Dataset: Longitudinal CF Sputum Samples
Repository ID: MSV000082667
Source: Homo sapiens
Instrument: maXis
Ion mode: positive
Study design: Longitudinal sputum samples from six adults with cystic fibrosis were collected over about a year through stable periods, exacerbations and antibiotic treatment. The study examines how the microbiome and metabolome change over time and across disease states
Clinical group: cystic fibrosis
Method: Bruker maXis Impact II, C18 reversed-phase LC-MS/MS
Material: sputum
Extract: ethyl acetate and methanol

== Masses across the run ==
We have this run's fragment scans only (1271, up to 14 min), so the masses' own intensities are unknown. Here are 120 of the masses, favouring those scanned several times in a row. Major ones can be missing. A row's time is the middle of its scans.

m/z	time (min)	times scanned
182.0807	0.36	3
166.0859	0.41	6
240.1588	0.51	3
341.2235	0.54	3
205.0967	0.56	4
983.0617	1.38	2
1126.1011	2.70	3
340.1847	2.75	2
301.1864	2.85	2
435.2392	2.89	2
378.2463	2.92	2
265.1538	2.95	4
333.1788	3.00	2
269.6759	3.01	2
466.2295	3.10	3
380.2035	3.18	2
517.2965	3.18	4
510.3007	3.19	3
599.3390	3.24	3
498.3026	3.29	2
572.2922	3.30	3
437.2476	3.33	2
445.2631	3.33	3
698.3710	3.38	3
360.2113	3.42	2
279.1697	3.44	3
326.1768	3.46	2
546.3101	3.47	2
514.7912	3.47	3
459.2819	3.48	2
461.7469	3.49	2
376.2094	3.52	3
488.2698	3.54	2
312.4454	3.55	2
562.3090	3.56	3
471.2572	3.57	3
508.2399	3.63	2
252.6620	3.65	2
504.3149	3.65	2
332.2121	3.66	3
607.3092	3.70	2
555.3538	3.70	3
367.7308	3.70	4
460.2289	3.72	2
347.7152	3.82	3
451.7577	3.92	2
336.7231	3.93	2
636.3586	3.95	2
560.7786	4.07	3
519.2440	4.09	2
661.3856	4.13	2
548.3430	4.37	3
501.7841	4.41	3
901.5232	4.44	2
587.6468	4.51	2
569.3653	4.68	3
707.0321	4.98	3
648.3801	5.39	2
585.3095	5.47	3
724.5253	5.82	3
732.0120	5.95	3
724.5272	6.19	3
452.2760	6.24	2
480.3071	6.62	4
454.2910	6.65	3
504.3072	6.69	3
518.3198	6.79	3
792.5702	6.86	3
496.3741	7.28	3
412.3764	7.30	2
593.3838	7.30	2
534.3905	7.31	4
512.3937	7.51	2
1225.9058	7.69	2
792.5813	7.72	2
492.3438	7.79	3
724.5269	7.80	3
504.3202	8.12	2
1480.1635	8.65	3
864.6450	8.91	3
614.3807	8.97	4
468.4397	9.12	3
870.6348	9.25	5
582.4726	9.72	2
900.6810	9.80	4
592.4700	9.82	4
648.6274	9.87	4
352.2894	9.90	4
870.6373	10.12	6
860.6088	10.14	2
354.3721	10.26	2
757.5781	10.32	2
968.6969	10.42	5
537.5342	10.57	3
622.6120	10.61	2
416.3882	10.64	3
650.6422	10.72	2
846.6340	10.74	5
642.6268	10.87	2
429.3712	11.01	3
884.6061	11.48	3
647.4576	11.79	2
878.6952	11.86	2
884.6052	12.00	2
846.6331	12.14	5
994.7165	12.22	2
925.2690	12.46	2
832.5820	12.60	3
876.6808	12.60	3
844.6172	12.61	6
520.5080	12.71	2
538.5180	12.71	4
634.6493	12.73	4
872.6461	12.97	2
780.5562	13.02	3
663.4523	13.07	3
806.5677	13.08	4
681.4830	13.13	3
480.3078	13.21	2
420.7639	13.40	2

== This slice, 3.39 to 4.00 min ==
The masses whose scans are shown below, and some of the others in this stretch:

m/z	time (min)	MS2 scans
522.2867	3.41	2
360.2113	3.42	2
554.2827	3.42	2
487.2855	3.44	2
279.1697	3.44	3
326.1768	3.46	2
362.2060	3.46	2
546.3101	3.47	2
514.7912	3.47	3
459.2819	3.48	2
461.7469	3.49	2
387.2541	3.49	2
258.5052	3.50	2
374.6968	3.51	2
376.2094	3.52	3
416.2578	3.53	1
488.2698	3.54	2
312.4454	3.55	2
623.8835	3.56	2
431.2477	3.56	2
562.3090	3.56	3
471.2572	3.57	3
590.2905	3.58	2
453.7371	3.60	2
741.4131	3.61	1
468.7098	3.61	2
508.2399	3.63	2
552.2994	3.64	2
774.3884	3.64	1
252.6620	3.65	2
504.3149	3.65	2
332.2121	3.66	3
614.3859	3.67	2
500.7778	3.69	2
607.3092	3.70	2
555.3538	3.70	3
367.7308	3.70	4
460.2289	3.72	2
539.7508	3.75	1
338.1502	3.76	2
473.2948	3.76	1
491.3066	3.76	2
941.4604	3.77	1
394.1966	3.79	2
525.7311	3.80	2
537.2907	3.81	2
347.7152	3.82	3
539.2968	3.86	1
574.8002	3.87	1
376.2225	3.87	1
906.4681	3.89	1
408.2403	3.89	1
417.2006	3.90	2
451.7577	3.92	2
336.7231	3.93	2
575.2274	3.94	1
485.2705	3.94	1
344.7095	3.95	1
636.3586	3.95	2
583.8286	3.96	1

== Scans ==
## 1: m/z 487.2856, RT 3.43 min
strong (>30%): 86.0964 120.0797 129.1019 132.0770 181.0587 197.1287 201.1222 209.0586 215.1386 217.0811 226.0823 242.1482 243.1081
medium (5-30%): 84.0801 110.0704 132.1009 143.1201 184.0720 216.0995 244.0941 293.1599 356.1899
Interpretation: Tentative composition C21H39N6O7+. (p = 0.69).
Annotated peaks:
- 84.0801 C5H10N+
- 86.0964 C5H12N+
- 110.0704 C5H8N3+
- 120.0797 C8H10N+
- 129.1019 C6H13N2O+
- 132.0770 C4H10N3O2+
- 132.1009 C6H14NO2+
- 197.1287 C10H17N2O2+
- 201.1222 C9H17N2O3+
- 209.0586 C14H9O2+
- 215.1386 C10H19N2O3+
- 217.0811 C8H13N2O5+
- 226.0823 C9H12N3O4+
- 242.1482 C9H18N6O2+•
- 243.1081 C9H15N4O4+
- 244.0941 C11H16O6+•

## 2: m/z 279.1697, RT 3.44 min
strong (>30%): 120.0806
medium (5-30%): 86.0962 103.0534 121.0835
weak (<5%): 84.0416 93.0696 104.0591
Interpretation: Tentatively 2-[[(2S)-2-amino-3-phenylpropanoyl]amino]hexanoic acid, CCCCC(NC(=O)C(N)Cc1ccccc1)C(=O)O or a related isomer (C15H22N2O3, [M+H]+). (p = 0.52). Likely class: Carboxylic acids and derivatives.
Annotated peaks:
- 86.0962 C5H12N+
- 93.0696 C7H9+
- 103.0534 C8H7+
- 120.0806 C8H10N+

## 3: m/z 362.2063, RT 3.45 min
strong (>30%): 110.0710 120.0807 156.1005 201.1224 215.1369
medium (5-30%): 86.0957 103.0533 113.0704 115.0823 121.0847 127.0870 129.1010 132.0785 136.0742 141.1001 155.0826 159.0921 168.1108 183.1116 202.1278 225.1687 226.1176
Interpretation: C19H28N3O4+; most likely C19H27N3O4 as [M+H]+. No structure assigned. A better scan would help confirm this. (p = 0.76).
Annotated peaks:
- 86.0957 C5H12N+
- 103.0533 C8H7+
- 110.0710 C5H8N3+
- 113.0704 C5H9N2O+
- 120.0807 C8H10N+
- 127.0870 C6H11N2O+
- 129.1010 C6H13N2O+
- 159.0921 C10H11N2+
- 183.1116 C9H15N2O2+
- 201.1224 C9H17N2O3+
- 226.1176 C10H16N3O3+
Candidates, with the chance of each:
- Phe-Pro-Val, CC(C)C(NC(=O)C1CCCN1C(=O)C(N)Cc1ccccc1)C(=O)O as [M+H]+ (0.25)
- Phe-Ile-Thr, CCC(C)C(NC(=O)C(N)Cc1ccccc1)C(=O)NC(C(=O)O)C(C)O as [M+H-H2O]+ (0.04)
- other (0.71)

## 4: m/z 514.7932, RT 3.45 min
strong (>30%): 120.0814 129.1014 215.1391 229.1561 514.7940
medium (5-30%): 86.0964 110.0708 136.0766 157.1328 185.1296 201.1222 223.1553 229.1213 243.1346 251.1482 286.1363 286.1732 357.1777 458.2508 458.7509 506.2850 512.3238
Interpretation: By mass alone: 110.0708 C5H8N3+, 86.0964 C5H12N+. Often a marker: 110.0708 (histidine immonium), 86.0964 (leucine or isoleucine immonium); isomers are possible.

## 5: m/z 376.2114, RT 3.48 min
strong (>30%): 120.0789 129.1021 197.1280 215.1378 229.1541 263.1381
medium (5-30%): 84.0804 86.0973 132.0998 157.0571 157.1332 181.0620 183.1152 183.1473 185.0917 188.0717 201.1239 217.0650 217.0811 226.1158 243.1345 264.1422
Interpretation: By mass alone: 157.1332 C8H17N2O+, 129.1021 C6H13N2O+, 84.0804 C5H10N+. Often a marker: 84.0804 (lysine or pipecolate immonium); isomers are possible.

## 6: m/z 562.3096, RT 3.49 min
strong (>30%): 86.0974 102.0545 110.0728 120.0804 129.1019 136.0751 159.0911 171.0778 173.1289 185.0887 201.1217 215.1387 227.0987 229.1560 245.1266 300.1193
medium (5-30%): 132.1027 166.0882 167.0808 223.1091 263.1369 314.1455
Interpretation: By mass alone: 159.0911 C10H11N2+, 136.0751 C8H10NO+, 129.1019 C6H13N2O+, 120.0804 C8H10N+, 102.0545 C4H8NO2+. Often a marker: 159.0911 (tryptophan immonium), 136.0751 (tyrosine immonium), 120.0804 (phenylalanine immonium); isomers are possible.

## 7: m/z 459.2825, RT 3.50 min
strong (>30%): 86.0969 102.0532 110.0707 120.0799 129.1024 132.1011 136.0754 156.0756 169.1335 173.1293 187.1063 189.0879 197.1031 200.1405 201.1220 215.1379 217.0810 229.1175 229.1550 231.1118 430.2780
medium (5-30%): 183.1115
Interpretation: By mass alone: 169.1335 C9H17N2O+, 136.0754 C8H10NO+, 129.1024 C6H13N2O+, 110.0707 C5H8N3+. Often a marker: 136.0754 (tyrosine immonium), 110.0707 (histidine immonium); isomers are possible.

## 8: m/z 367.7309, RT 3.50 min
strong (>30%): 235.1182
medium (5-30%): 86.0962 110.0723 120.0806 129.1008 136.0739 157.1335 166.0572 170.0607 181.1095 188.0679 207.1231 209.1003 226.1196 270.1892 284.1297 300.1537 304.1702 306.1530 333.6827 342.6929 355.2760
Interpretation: By mass alone: 157.1335 C8H17N2O+, 120.0806 C8H10N+, 86.0962 C5H12N+. Often a marker: 120.0806 (phenylalanine immonium), 86.0962 (leucine or isoleucine immonium); isomers are possible.

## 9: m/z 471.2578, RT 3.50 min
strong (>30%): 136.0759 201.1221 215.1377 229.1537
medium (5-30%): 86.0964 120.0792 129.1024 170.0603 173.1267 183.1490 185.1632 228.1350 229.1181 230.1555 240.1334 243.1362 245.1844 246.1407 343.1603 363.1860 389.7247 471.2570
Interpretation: By mass alone: 136.0759 C8H10NO+, 129.1024 C6H13N2O+, 86.0964 C5H12N+. Often a marker: 136.0759 (tyrosine immonium), 86.0964 (leucine or isoleucine immonium); isomers are possible.

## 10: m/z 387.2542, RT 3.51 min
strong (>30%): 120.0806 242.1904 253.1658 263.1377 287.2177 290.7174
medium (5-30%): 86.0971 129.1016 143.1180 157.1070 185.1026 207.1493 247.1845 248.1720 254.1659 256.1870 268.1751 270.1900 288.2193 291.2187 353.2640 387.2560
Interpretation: By mass alone: 143.1180 C7H15N2O+, 120.0806 C8H10N+. Often a marker: 120.0806 (phenylalanine immonium); isomers are possible.

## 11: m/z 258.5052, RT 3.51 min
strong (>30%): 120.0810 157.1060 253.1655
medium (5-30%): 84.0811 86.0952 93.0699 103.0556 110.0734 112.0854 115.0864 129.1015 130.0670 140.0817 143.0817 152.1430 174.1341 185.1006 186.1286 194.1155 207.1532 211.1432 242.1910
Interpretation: No annotation.

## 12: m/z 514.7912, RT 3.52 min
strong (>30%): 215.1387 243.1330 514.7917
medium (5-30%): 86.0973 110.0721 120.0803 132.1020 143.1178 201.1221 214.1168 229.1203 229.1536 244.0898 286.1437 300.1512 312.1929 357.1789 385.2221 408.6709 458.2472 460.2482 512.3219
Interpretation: By mass alone: 143.1178 C7H15N2O+, 132.1020 C6H14NO2+, 120.0803 C8H10N+.

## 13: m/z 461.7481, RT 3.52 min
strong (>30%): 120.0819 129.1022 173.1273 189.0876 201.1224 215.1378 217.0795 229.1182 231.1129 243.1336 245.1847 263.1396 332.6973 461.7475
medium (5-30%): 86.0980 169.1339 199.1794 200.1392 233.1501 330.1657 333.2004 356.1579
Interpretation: By mass alone: 169.1339 C9H17N2O+, 129.1022 C6H13N2O+.

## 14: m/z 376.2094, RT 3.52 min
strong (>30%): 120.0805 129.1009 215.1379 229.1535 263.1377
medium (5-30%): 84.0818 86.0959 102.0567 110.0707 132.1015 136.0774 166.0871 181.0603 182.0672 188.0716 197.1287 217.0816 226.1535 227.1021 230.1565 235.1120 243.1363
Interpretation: By mass alone: 132.1015 C6H14NO2+, 120.0805 C8H10N+, 110.0707 C5H8N3+, 86.0959 C5H12N+. Often a marker: 120.0805 (phenylalanine immonium), 86.0959 (leucine or isoleucine immonium); isomers are possible.

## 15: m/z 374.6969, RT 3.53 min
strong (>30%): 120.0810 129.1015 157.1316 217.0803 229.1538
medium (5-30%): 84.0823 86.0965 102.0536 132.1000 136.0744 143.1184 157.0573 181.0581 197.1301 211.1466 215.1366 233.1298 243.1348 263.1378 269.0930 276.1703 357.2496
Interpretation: By mass alone: 120.0810 C8H10N+, 86.0965 C5H12N+. Often a marker: 120.0810 (phenylalanine immonium), 86.0965 (leucine or isoleucine immonium); isomers are possible.

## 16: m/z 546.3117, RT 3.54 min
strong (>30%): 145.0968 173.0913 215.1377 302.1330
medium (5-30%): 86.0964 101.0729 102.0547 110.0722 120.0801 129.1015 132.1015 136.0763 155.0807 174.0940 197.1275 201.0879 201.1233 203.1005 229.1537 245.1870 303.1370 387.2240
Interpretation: Tentative composition C24H44N5O9+. (p = 0.65).
Annotated peaks:
- 86.0964 C5H12N+
- 102.0547 C4H8NO2+
- 120.0801 C8H10N+
- 129.1015 C6H13N2O+
- 132.1015 C6H14NO2+
- 136.0763 C8H10NO+
- 145.0968 C6H13N2O2+
- 155.0807 C7H11N2O2+
- 173.0913 C7H13N2O3+
- 197.1275 C10H17N2O2+
- 201.1233 C9H17N2O3+
- 229.1537 C11H21N2O3+
- 387.2240 C17H31N4O6+

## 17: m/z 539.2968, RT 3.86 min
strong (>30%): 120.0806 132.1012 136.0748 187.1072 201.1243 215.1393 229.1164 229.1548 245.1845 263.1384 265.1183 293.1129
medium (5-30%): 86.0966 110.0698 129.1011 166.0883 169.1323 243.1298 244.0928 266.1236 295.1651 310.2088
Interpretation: By mass alone: 120.0806 C8H10N+, 86.0966 C5H12N+. Often a marker: 120.0806 (phenylalanine immonium), 86.0966 (leucine or isoleucine immonium); isomers are possible.

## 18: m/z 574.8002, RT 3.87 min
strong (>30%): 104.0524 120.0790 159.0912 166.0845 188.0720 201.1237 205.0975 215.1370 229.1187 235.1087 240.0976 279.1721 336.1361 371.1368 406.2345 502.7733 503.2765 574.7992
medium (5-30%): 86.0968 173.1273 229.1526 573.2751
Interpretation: By mass alone: 159.0912 C10H11N2+, 86.0968 C5H12N+. Often a marker: 159.0912 (tryptophan immonium), 86.0968 (leucine or isoleucine immonium); isomers are possible.

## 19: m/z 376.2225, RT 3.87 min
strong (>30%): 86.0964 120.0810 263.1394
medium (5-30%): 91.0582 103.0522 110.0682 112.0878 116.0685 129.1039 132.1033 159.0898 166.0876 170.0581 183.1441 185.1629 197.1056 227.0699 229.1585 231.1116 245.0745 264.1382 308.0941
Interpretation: Tentative composition C20H30N3O4+. (p = 0.58).
Annotated peaks:
- 86.0964 C5H12N+
- 120.0810 C8H10N+
- 229.1585 C16H21O+
- 231.1116 C13H15N2O2+
- 263.1394 C14H19N2O3+
- 264.1382 C18H18NO+
Candidates for C20H29N3O4 [M+H]+, with the chance of each:
- Leu-Phe-Pro, CC(C)CC(N)C(=O)NC(Cc1ccccc1)C(=O)N1CCCC1C(=O)O (0.22)
- Ile-Phe-Pro, CCC(C)C(N)C(=O)NC(Cc1ccccc1)C(=O)N1CCCC1C(=O)O (0.11)
- Phe-Leu-Pro, CC(C)CC(NC(=O)C(N)Cc1ccccc1)C(=O)N1CCCC1C(=O)O (0.07)
- Leu-Pro-Phe, CC(C)CC(N)C(=O)N1CCCC1C(=O)NC(Cc1ccccc1)C(=O)O (0.05)
- Phe-Ile-Pro, CCC(C)C(NC(=O)C(N)Cc1ccccc1)C(=O)N1CCCC1C(=O)O (0.04)
- other (0.51)

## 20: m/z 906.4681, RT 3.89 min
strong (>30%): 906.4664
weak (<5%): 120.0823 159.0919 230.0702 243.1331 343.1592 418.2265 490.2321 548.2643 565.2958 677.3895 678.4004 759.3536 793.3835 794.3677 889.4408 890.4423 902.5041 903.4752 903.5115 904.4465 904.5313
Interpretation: Mass differences fit NH3 to 889.4408. By mass alone: 159.0919 C10H11N2+. Often a marker: 159.0919 (tryptophan immonium); isomers are possible.

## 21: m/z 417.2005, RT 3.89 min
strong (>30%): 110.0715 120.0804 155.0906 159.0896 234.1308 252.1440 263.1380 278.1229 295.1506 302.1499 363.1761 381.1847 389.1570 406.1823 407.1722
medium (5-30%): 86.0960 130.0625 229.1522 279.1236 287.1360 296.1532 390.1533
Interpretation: By mass alone: 120.0804 C8H10N+, 110.0715 C5H8N3+, 86.0960 C5H12N+. Often a marker: 120.0804 (phenylalanine immonium), 110.0715 (histidine immonium), 86.0960 (leucine or isoleucine immonium); isomers are possible.

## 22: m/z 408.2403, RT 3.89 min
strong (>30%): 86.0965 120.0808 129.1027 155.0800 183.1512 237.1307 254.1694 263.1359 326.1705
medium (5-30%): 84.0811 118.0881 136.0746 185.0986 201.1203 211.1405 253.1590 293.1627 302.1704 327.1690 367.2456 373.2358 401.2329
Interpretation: By mass alone: 120.0808 C8H10N+, 86.0965 C5H12N+, 84.0811 C5H10N+. Often a marker: 120.0808 (phenylalanine immonium), 86.0965 (leucine or isoleucine immonium), 84.0811 (lysine or pipecolate immonium); isomers are possible.

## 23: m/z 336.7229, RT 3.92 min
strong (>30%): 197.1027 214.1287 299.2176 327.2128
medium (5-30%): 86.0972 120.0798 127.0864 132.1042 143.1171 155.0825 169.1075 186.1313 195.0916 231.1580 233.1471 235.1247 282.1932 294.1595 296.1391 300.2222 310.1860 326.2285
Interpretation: By mass alone: 127.0864 C6H11N2O+.

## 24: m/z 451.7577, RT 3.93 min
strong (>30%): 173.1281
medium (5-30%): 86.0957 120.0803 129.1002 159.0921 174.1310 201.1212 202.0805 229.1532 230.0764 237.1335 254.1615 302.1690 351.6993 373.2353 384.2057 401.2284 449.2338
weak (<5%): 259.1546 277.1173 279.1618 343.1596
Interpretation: By mass alone: 173.1281 C8H17N2O2+, 120.0803 C8H10N+, 86.0957 C5H12N+.

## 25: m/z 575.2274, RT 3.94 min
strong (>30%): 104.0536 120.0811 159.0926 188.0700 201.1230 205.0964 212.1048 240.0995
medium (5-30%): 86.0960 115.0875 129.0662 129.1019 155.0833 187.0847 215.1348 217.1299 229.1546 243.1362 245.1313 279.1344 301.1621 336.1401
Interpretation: C26H35N6O7S+; most likely C26H34N6O7S as [M+H]+. No structure assigned. (p = 0.93).
Annotated peaks:
- 86.0960 C5H12N+
- 104.0536 C4H10NS+
- 120.0811 C8H10N+
- 129.0662 C5H9N2O2+
- 129.1019 C6H13N2O+
- 187.0847 C9H9N5+•
- 188.0700 C11H10NO2+
- 201.1230 C9H17N2O3+
- 205.0964 C11H13N2O2+
- 217.1299 C8H17N4O3+
- 229.1546 C11H21N2O3+
- 243.1362 C14H17N3O+•
Candidates for C26H34N6O7S [M+H]+, with the chance of each:
- CSCCC(NC(=O)C(CCC(N)=O)NC(=O)C1CCC(=O)N1)C(=O)NC(Cc1c[nH]c2ccccc12)C(=O)O (in silico) (0.22)
- other (0.78)

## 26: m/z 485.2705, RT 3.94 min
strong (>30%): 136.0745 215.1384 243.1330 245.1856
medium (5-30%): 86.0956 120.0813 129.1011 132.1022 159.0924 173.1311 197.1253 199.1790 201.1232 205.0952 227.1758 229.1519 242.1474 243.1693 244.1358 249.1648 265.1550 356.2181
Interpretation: Tentative composition C21H37N6O7+. This spectrum alone may not be enough to confirm it. (p = 0.59).
Annotated peaks:
- 86.0956 C5H12N+
- 120.0813 C8H10N+
- 132.1022 C6H14NO2+
- 136.0745 C6H8N4+•
- 201.1232 C9H17N2O3+
- 215.1384 C10H19N2O3+
- 227.1758 C12H23N2O2+
- 242.1474 C9H18N6O2+•
- 243.1330 C11H19N2O4+
- 243.1693 C12H23N2O3+
- 245.1856 C12H25N2O3+
- 265.1550 C14H21N2O3+
- 356.2181 C17H30N3O5+

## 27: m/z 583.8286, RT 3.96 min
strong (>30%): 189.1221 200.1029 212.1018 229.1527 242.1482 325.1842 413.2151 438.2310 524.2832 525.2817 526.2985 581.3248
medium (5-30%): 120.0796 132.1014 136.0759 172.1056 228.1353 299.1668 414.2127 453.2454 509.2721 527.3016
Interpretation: By mass alone: 136.0759 C8H10NO+, 132.1014 C6H14NO2+. Often a marker: 136.0759 (tyrosine immonium); isomers are possible.

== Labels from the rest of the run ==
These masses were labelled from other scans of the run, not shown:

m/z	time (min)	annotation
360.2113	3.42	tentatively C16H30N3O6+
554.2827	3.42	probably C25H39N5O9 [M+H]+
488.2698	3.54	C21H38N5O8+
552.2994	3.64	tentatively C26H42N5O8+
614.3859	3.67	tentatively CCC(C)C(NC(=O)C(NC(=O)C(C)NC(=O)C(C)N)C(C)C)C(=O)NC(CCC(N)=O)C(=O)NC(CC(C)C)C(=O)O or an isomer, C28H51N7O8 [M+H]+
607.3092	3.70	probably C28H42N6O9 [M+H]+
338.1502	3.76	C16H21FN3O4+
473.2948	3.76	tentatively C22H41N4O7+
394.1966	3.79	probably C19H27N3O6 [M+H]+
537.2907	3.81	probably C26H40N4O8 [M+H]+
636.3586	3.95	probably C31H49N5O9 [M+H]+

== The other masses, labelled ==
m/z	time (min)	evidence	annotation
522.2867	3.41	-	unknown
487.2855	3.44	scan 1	tentatively C21H39N6O7+
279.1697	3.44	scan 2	tentatively 2-[[(2S)-2-amino-3-phenylpropanoyl]amino]hexanoic acid or an isomer, C15H22N2O3 [M+H]+
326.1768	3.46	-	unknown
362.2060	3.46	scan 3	probably C19H27N3O4 [M+H]+
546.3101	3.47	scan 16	tentatively C24H44N5O9+
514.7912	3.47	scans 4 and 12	unknown
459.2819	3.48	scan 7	unknown
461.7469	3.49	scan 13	unknown
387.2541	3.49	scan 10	unknown
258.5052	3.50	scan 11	unknown
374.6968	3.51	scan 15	unknown
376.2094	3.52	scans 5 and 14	unknown
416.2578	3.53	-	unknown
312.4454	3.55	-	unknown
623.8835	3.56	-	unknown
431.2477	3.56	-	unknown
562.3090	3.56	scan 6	unknown
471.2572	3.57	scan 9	unknown
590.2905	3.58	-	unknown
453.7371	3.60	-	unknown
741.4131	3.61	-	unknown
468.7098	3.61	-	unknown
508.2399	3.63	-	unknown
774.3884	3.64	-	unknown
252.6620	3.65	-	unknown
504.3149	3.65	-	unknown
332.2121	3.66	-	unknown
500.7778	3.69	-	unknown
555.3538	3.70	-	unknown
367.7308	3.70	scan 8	unknown
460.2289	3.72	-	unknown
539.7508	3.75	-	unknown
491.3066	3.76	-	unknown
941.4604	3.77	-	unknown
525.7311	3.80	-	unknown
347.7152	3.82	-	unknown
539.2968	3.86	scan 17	unknown
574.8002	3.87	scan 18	unknown
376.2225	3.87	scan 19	tentatively C20H30N3O4+
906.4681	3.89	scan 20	unknown
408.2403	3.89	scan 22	unknown
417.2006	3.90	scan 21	unknown
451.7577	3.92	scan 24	unknown
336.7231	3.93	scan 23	unknown
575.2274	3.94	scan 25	probably C26H34N6O7S [M+H]+
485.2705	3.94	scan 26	tentatively C21H37N6O7+
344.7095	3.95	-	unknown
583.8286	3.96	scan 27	unknown